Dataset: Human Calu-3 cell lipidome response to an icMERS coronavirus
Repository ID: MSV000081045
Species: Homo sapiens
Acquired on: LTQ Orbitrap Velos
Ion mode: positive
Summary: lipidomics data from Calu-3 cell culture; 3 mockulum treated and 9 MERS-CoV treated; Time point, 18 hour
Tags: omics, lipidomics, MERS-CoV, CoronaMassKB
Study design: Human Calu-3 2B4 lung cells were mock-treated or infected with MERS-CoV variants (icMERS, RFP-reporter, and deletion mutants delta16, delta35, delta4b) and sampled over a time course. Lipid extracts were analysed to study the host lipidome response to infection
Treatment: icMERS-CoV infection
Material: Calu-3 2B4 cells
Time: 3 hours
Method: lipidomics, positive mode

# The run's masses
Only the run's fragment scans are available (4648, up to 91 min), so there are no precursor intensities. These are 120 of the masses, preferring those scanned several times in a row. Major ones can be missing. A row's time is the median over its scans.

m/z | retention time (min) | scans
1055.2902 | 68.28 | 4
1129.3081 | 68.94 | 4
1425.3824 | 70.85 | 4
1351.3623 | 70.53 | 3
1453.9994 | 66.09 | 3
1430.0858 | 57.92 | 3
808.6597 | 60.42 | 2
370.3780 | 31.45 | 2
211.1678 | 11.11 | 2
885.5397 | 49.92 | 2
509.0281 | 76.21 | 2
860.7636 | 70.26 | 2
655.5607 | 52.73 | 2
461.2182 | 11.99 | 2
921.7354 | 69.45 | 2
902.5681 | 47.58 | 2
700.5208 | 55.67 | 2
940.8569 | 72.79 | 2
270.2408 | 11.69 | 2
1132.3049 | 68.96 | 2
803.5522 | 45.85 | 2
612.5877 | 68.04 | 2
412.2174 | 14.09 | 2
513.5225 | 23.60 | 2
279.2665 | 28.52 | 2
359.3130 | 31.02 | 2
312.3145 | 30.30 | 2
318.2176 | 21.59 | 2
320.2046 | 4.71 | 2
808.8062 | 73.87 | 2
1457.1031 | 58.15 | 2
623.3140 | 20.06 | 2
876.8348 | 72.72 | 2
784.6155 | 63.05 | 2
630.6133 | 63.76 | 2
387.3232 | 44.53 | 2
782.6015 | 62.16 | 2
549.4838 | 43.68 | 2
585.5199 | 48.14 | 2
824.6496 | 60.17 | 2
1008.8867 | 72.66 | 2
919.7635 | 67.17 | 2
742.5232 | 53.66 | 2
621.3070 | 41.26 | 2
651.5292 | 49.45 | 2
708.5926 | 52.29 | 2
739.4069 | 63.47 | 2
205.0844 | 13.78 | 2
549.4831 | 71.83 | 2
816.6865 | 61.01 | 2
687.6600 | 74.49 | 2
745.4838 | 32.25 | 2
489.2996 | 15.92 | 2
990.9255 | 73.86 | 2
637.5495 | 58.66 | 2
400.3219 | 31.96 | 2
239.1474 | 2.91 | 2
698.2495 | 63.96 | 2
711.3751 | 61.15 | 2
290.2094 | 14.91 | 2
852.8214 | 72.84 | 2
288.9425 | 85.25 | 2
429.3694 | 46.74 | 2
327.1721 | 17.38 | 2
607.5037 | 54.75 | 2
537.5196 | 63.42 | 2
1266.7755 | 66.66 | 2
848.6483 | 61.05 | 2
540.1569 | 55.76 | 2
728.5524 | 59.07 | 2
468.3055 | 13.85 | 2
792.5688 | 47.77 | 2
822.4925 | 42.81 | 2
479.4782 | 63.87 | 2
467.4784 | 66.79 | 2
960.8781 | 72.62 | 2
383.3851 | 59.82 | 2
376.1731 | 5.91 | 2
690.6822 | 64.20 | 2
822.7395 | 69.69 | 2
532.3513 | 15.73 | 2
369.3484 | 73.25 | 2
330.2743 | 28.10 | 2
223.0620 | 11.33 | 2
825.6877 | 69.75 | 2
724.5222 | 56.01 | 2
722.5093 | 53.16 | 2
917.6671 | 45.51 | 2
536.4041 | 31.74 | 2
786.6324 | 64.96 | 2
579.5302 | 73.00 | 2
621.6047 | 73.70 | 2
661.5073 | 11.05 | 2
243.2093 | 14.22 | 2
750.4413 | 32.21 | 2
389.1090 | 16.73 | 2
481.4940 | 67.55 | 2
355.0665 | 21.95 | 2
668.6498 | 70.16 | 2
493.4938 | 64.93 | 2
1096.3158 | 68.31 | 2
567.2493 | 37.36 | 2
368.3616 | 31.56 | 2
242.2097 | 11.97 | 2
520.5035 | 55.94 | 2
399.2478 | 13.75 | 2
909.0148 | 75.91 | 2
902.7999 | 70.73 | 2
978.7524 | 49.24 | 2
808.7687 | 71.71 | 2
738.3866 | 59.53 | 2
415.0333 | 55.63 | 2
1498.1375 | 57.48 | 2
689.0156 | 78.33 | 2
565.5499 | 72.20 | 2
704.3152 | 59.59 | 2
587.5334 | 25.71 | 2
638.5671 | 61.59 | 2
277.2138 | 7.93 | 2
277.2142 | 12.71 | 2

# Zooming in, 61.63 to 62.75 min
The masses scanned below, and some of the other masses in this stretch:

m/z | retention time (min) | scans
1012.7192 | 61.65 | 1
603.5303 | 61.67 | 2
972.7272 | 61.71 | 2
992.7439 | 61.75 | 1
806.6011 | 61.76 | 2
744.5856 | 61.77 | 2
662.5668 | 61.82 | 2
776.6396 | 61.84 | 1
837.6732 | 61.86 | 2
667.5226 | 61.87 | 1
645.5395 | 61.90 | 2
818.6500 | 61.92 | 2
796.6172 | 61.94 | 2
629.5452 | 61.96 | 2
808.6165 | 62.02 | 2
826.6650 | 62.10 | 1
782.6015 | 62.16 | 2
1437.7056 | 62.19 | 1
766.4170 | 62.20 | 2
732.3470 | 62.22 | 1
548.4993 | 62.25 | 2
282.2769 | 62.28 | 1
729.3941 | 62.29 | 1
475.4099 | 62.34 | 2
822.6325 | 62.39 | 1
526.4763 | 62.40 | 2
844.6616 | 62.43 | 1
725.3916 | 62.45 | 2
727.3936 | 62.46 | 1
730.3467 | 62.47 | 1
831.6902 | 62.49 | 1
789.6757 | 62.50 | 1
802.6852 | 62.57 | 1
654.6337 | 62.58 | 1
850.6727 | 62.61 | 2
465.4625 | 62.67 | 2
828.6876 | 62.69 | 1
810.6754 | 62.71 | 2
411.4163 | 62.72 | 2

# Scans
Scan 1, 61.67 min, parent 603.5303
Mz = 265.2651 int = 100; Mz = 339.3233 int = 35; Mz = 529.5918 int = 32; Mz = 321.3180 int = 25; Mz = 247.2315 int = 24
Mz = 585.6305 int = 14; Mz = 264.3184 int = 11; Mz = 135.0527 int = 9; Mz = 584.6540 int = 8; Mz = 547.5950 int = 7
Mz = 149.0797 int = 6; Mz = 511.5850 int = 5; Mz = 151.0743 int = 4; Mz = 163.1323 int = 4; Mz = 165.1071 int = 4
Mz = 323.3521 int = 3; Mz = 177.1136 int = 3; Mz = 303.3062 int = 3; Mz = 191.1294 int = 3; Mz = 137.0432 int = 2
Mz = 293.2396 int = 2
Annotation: Best ion formula, uncertain: C39H71O4+.

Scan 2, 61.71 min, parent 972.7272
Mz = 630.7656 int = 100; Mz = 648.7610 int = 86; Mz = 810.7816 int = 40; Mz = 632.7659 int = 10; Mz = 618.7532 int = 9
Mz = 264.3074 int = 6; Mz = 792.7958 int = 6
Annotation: Ion formula C54H102NO13+; adduct and structure open. A better scan would help confirm this.

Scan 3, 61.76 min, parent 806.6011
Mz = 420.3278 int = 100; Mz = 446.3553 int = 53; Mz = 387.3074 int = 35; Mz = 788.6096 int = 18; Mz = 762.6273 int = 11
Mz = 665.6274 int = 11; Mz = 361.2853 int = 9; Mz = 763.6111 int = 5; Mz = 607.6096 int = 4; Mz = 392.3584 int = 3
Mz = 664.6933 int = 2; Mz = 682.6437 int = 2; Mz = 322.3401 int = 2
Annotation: Ion formula C47H85NO7P+; adduct and structure open. A better scan would help confirm this.

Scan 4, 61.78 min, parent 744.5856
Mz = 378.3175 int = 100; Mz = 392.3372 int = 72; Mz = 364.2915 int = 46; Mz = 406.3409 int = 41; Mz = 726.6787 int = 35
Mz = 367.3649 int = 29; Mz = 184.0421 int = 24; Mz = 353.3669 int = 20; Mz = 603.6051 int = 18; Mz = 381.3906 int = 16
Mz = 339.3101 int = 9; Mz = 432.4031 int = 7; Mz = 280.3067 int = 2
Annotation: Best ion formula, uncertain: C42H83NO7P+. A better scan would help confirm this.

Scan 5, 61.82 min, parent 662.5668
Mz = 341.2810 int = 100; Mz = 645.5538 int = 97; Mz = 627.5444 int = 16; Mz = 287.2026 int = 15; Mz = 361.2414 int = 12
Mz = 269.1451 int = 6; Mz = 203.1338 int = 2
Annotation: Best ion formula, uncertain: C41H76NO5+. A better scan would help confirm this.

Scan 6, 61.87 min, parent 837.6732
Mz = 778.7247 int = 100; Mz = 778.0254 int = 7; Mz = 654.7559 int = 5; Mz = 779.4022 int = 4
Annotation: Ion formula C47H95N2NaO6P+; adduct and structure open. A better scan would help confirm this. Much of the strong signal is not assigned to this ion.

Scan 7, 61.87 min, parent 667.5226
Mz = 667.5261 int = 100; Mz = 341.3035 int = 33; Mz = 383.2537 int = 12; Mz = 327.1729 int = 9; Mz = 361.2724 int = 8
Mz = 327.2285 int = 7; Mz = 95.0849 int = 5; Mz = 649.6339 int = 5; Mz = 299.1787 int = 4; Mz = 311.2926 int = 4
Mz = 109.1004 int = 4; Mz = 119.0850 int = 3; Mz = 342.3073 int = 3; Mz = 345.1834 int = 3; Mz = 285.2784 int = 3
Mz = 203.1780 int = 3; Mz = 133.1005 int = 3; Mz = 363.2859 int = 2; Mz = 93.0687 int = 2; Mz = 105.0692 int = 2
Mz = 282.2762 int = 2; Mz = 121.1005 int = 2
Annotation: Best ion formula, uncertain: C41H72NaO5+.
Peak assignments:
  667.5261 C41H72NaO5+ precursor
  383.2537 C23H36NaO3+
  363.2859 C21H40NaO3+
  361.2724 C23H37O3+
  341.3035 C21H41O3+
  327.2285 C20H32NaO2+
  311.2926 C20H39O2+
  285.2784 C18H37O2+
  203.1780 C15H23+
  133.1005 C10H13+
  121.1005 C9H13+
  119.0850 C9H11+
  109.1004 C8H13+
  105.0692 C8H9+
  95.0849 C7H11+
  93.0687 C7H9+

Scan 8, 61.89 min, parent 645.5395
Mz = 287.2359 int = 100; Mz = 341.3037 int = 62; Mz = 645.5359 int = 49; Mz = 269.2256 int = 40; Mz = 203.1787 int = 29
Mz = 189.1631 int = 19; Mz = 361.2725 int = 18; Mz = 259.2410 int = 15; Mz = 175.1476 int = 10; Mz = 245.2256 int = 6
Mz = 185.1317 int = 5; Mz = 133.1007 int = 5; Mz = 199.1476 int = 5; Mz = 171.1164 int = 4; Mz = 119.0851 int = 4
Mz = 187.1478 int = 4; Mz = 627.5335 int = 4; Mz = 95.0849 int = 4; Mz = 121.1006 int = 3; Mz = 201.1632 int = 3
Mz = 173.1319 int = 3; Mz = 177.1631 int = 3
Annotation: Ion C41H73O5+, likely [M+H]+ of C41H72O5; structure open. (p = 1.00). Class: Glycerolipids.
Peak assignments:
  645.5359 C41H73O5+ precursor
  361.2725 C23H37O3+
  341.3037 C21H41O3+
  287.2359 C20H31O+
  269.2256 C20H29+
  259.2410 C19H31+
  245.2256 C18H29+
  203.1787 C15H23+
  199.1476 C15H19+
  189.1631 C14H21+
  187.1478 C14H19+
  185.1317 C14H17+
  175.1476 C13H19+
  171.1164 C13H15+
  133.1007 C10H13+
  119.0851 C9H11+

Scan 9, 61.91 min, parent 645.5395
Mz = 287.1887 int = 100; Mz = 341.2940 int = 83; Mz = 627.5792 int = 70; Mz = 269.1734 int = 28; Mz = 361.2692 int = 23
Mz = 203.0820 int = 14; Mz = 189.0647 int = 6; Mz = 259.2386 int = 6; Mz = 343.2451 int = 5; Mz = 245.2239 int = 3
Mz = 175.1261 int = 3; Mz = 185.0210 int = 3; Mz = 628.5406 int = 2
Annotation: Best ion formula, uncertain: C41H73O5+. A better scan would help confirm this. Much of the strong signal is not assigned to this ion.

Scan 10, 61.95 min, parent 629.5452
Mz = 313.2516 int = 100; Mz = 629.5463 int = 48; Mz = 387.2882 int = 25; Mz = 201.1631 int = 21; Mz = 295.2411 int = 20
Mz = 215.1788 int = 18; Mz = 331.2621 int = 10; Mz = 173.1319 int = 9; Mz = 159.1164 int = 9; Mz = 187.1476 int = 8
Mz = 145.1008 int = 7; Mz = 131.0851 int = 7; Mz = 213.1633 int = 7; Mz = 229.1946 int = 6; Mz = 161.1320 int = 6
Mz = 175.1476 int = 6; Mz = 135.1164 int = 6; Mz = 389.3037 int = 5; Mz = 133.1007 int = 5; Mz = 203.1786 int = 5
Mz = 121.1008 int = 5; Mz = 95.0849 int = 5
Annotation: Ion formula C41H73O4+; adduct and structure open. (p = 1.00). Class: Glycerolipids.
Peak assignments:
  629.5463 C41H73O4+ precursor
  389.3037 C25H41O3+
  387.2882 C25H39O3+
  331.2621 C22H35O2+
  313.2516 C22H33O+
  295.2411 C22H31+
  229.1946 C17H25+
  215.1788 C16H23+
  213.1633 C16H21+
  203.1786 C15H23+
  201.1631 C15H21+
  187.1476 C14H19+
  175.1476 C13H19+
  173.1319 C13H17+
  161.1320 C12H17+
  159.1164 C12H15+
  145.1008 C11H13+
  135.1164 C10H15+
  133.1007 C10H13+
  131.0851 C10H11+
  121.1008 C9H13+
  95.0849 C7H11+

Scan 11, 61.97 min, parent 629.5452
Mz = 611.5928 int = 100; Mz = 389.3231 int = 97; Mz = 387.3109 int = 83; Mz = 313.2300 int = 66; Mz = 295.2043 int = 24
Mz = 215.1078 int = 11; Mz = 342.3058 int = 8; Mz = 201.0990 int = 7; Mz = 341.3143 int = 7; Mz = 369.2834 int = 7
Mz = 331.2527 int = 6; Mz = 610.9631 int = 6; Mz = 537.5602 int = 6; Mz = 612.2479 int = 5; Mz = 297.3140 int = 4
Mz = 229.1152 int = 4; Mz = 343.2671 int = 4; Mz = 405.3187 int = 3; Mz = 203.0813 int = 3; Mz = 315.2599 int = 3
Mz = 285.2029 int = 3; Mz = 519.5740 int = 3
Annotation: Ion formula C41H73O4+; adduct and structure open. A better scan would help confirm this. Much of the strong signal is not assigned to this ion.

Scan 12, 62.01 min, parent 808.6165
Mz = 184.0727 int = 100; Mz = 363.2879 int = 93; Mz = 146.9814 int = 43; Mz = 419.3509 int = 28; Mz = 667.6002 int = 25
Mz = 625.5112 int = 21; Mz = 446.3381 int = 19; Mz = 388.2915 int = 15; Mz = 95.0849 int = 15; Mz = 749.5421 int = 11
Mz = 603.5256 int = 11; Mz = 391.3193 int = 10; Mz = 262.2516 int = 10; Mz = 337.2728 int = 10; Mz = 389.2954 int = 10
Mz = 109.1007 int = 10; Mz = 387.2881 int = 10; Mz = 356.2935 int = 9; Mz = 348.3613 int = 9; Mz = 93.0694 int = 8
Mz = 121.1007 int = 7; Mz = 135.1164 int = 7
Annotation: Best ion formula, uncertain: C47H87NO7P+. (p = 0.84). Class: Glycerophospholipids.
Peak assignments:
  749.5421 C44H78O7P+ loss of C3H9N
  667.6002 C45H79O3+
  446.3381 C24H49NO4P+
  419.3509 C27H47O3+
  391.3193 C25H43O3+
  387.2881 C25H39O3+
  363.2879 C23H39O3+
  356.2935 C24H38NO+
  348.3613 C24H46N+
  337.2728 C21H37O3+
  262.2516 C18H32N+
  184.0727 C5H15NO4P+
  135.1164 C10H15+
  121.1007 C9H13+
  109.1007 C8H13+
  95.0849 C7H11+
  93.0694 C7H9+

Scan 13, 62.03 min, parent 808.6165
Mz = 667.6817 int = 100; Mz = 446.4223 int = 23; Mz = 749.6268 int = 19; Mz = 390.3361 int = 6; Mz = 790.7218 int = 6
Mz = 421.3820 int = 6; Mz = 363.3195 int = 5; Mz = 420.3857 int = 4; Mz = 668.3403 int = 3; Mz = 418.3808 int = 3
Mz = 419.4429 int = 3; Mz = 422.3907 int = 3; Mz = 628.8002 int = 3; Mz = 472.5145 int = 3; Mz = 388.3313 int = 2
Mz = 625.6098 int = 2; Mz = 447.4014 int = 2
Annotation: Best ion formula, uncertain: C47H87NO7P+. A better scan would help confirm this. Much of the strong signal is not assigned to this ion.

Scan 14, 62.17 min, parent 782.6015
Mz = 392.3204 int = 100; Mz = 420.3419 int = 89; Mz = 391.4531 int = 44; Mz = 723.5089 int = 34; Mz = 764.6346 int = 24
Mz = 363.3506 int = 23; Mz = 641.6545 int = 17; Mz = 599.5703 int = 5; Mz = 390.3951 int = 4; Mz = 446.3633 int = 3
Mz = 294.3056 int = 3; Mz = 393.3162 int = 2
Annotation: Best ion formula, uncertain: C45H85NO7P+. A better scan would help confirm this.

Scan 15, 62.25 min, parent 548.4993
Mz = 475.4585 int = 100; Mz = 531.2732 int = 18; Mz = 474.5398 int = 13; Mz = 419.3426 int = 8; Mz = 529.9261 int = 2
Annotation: Ion formula C35H66NO3+; adduct and structure open. A better scan would help confirm this. Much of the strong signal is not assigned to this ion.

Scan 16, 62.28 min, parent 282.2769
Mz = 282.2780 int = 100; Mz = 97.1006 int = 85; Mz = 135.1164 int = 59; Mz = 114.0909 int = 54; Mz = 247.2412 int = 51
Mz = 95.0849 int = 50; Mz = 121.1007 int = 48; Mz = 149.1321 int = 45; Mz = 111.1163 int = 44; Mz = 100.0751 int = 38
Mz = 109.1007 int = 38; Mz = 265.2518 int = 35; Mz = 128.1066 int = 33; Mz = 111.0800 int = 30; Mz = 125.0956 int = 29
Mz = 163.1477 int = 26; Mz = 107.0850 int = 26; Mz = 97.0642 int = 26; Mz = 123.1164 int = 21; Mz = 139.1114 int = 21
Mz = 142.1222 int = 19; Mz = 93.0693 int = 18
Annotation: [M+H]+ of FA 18:1 amide, C18H35NO; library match, given at the level the spectrum supports. Belongs to fatty acid amide.
Peak assignments:
  282.2780 C18H36NO+ precursor
  265.2518 C18H33O+ loss of NH3
  247.2412 C18H31+ loss of H2O + NH3
  149.1321 C11H17+
  142.1222 C8H16NO+
  139.1114 C9H15O+
  135.1164 C10H15+
  128.1066 C7H14NO+
  125.0956 C8H13O+
  123.1164 C9H15+
  121.1007 C9H13+
  114.0909 C6H12NO+
  111.1163 C8H15+
  111.0800 C7H11O+
  109.1007 C8H13+
  107.0850 C8H11+
  100.0751 C5H10NO+
  97.1006 C7H13+
  97.0642 C6H9O+
  95.0849 C7H11+
  93.0693 C7H9+

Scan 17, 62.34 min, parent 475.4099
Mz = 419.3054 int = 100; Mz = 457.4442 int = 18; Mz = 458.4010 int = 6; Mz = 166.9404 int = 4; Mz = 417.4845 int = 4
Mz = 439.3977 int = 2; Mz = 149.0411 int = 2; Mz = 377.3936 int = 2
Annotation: Best ion formula, uncertain: C31H55O3+. A better scan would help confirm this. Much of the strong signal is not assigned to this ion.

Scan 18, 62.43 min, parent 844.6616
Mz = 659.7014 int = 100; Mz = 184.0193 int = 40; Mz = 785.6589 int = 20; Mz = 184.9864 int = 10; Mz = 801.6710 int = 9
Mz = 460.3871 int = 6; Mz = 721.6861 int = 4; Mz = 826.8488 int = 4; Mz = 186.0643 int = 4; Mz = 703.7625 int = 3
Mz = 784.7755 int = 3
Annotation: Best ion formula, uncertain: C48H93NO8P+. What was isolated is the M+2 isotope of that ion. (p = 0.52)

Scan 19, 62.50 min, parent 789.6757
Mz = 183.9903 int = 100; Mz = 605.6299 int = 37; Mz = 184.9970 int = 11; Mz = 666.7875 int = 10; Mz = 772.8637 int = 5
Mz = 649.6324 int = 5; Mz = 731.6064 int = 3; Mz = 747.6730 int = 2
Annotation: Best ion formula, uncertain: C45H94N2O6P+. This ion alone may not settle the call.

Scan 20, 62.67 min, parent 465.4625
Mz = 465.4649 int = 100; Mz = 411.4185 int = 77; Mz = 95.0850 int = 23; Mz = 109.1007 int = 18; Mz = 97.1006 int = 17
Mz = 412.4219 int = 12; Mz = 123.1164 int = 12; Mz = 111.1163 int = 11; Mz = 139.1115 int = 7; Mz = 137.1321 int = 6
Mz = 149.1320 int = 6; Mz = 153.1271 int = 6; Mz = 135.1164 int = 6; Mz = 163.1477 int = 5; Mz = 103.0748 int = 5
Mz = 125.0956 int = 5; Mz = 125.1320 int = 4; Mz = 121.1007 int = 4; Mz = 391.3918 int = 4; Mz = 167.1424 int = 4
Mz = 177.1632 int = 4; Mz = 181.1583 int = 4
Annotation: Best ion formula, uncertain: C31H61O2+. This ion alone may not settle the call. (p = 0.63).
Peak assignments:
  465.4649 C31H61O2+ precursor
  411.4185 C27H55O2+ loss of C4H6
  391.3918 C27H51O+ loss of C4H10O
  181.1583 C12H21O+
  177.1632 C13H21+
  167.1424 C11H19O+
  163.1477 C12H19+
  153.1271 C10H17O+
  149.1320 C11H17+
  139.1115 C9H15O+
  137.1321 C10H17+
  135.1164 C10H15+
  125.1320 C9H17+
  125.0956 C8H13O+
  123.1164 C9H15+
  121.1007 C9H13+
  111.1163 C8H15+
  109.1007 C8H13+
  103.0748 C5H11O2+
  97.1006 C7H13+
  95.0850 C7H11+

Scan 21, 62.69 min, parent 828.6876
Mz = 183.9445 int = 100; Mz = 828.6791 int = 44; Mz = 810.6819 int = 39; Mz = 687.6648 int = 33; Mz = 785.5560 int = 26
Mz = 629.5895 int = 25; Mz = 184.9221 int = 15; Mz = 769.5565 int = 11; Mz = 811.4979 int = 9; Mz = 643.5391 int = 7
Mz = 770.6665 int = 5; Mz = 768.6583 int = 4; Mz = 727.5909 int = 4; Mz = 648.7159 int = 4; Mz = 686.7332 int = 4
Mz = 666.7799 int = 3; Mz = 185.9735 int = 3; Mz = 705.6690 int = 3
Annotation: Best ion formula, uncertain: C48H94NO9+. A better scan would help confirm this.

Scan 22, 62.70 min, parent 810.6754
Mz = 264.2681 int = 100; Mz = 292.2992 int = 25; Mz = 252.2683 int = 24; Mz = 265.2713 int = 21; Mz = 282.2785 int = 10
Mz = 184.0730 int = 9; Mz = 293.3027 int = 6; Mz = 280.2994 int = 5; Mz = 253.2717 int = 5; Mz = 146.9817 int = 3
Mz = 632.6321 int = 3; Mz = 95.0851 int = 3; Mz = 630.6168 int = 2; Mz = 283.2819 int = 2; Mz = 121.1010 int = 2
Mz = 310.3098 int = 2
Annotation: hexosylceramide; HexCer 18:1;O2/24:1; C48H91NO8; [M+H]+.
Peak assignments:
  292.2992 C20H38N+
  282.2785 C18H36NO+
  280.2994 C19H38N+
  264.2681 C18H34N+
  252.2683 C17H34N+

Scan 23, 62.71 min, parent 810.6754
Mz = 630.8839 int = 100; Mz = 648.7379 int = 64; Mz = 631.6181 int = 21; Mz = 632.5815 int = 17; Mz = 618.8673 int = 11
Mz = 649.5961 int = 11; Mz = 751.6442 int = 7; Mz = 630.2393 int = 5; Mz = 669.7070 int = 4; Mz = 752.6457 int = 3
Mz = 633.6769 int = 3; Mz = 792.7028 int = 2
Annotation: Best ion formula, uncertain: C48H92NO8+. Much of the strong signal is not assigned to this ion.

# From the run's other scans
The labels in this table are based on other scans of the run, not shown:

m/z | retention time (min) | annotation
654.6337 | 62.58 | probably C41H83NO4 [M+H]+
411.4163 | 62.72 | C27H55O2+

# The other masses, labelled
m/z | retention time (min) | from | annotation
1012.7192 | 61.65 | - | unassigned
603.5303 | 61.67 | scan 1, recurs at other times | tentatively C39H71O4+ (perhaps background, or a peak's tail)
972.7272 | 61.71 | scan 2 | probably C54H102NO13+
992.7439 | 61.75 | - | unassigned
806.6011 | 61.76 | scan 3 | probably C47H85NO7P+
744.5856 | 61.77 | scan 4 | tentatively C42H83NO7P+
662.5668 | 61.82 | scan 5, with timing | probably [M+NH4]+ of the molecule that gives 645.5395 (C41H72O5)
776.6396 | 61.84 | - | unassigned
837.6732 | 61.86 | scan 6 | probably C47H95N2NaO6P+ (the spectrum may be mixed)
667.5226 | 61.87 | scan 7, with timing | probably [M+Na]+ of the molecule that gives 645.5395 (C41H72O5)
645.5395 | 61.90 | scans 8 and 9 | probably C41H72O5 [M+H]+
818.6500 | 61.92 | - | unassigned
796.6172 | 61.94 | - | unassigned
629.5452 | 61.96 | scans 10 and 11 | C41H73O4+
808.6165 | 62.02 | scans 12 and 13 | tentatively C47H87NO7P+
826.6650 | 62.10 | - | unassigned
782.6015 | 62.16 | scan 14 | tentatively C45H85NO7P+
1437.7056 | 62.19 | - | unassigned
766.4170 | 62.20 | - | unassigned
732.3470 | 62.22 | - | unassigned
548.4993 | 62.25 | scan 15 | probably C35H66NO3+ (the spectrum may be mixed)
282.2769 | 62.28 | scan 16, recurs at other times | putatively FA 18:1 amide, C18H35NO [M+H]+, usually a lab contaminant (perhaps background, or a peak's tail)
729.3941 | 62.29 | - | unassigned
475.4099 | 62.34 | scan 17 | tentatively C31H55O3+ (the spectrum may be mixed)
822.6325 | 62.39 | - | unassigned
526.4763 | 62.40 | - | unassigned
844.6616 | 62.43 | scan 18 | perhaps an isotope peak of C48H93NO8P+
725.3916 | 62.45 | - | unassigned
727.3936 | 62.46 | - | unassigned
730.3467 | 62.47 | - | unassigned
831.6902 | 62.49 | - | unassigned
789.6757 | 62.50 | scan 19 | tentatively C45H94N2O6P+
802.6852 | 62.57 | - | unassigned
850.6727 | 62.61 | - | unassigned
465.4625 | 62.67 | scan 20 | tentatively C31H61O2+
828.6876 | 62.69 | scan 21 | tentatively C48H94NO9+
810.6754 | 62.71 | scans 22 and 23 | HexCer 18:1;O2/24:1, C48H91NO8 [M+H]+

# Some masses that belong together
- At 61.90 min, 3 masses probably come from one molecule, C41H72O5: 645.5395 [M+H]+, 667.5226 [M+Na]+ and 662.5668 [M+NH4]+.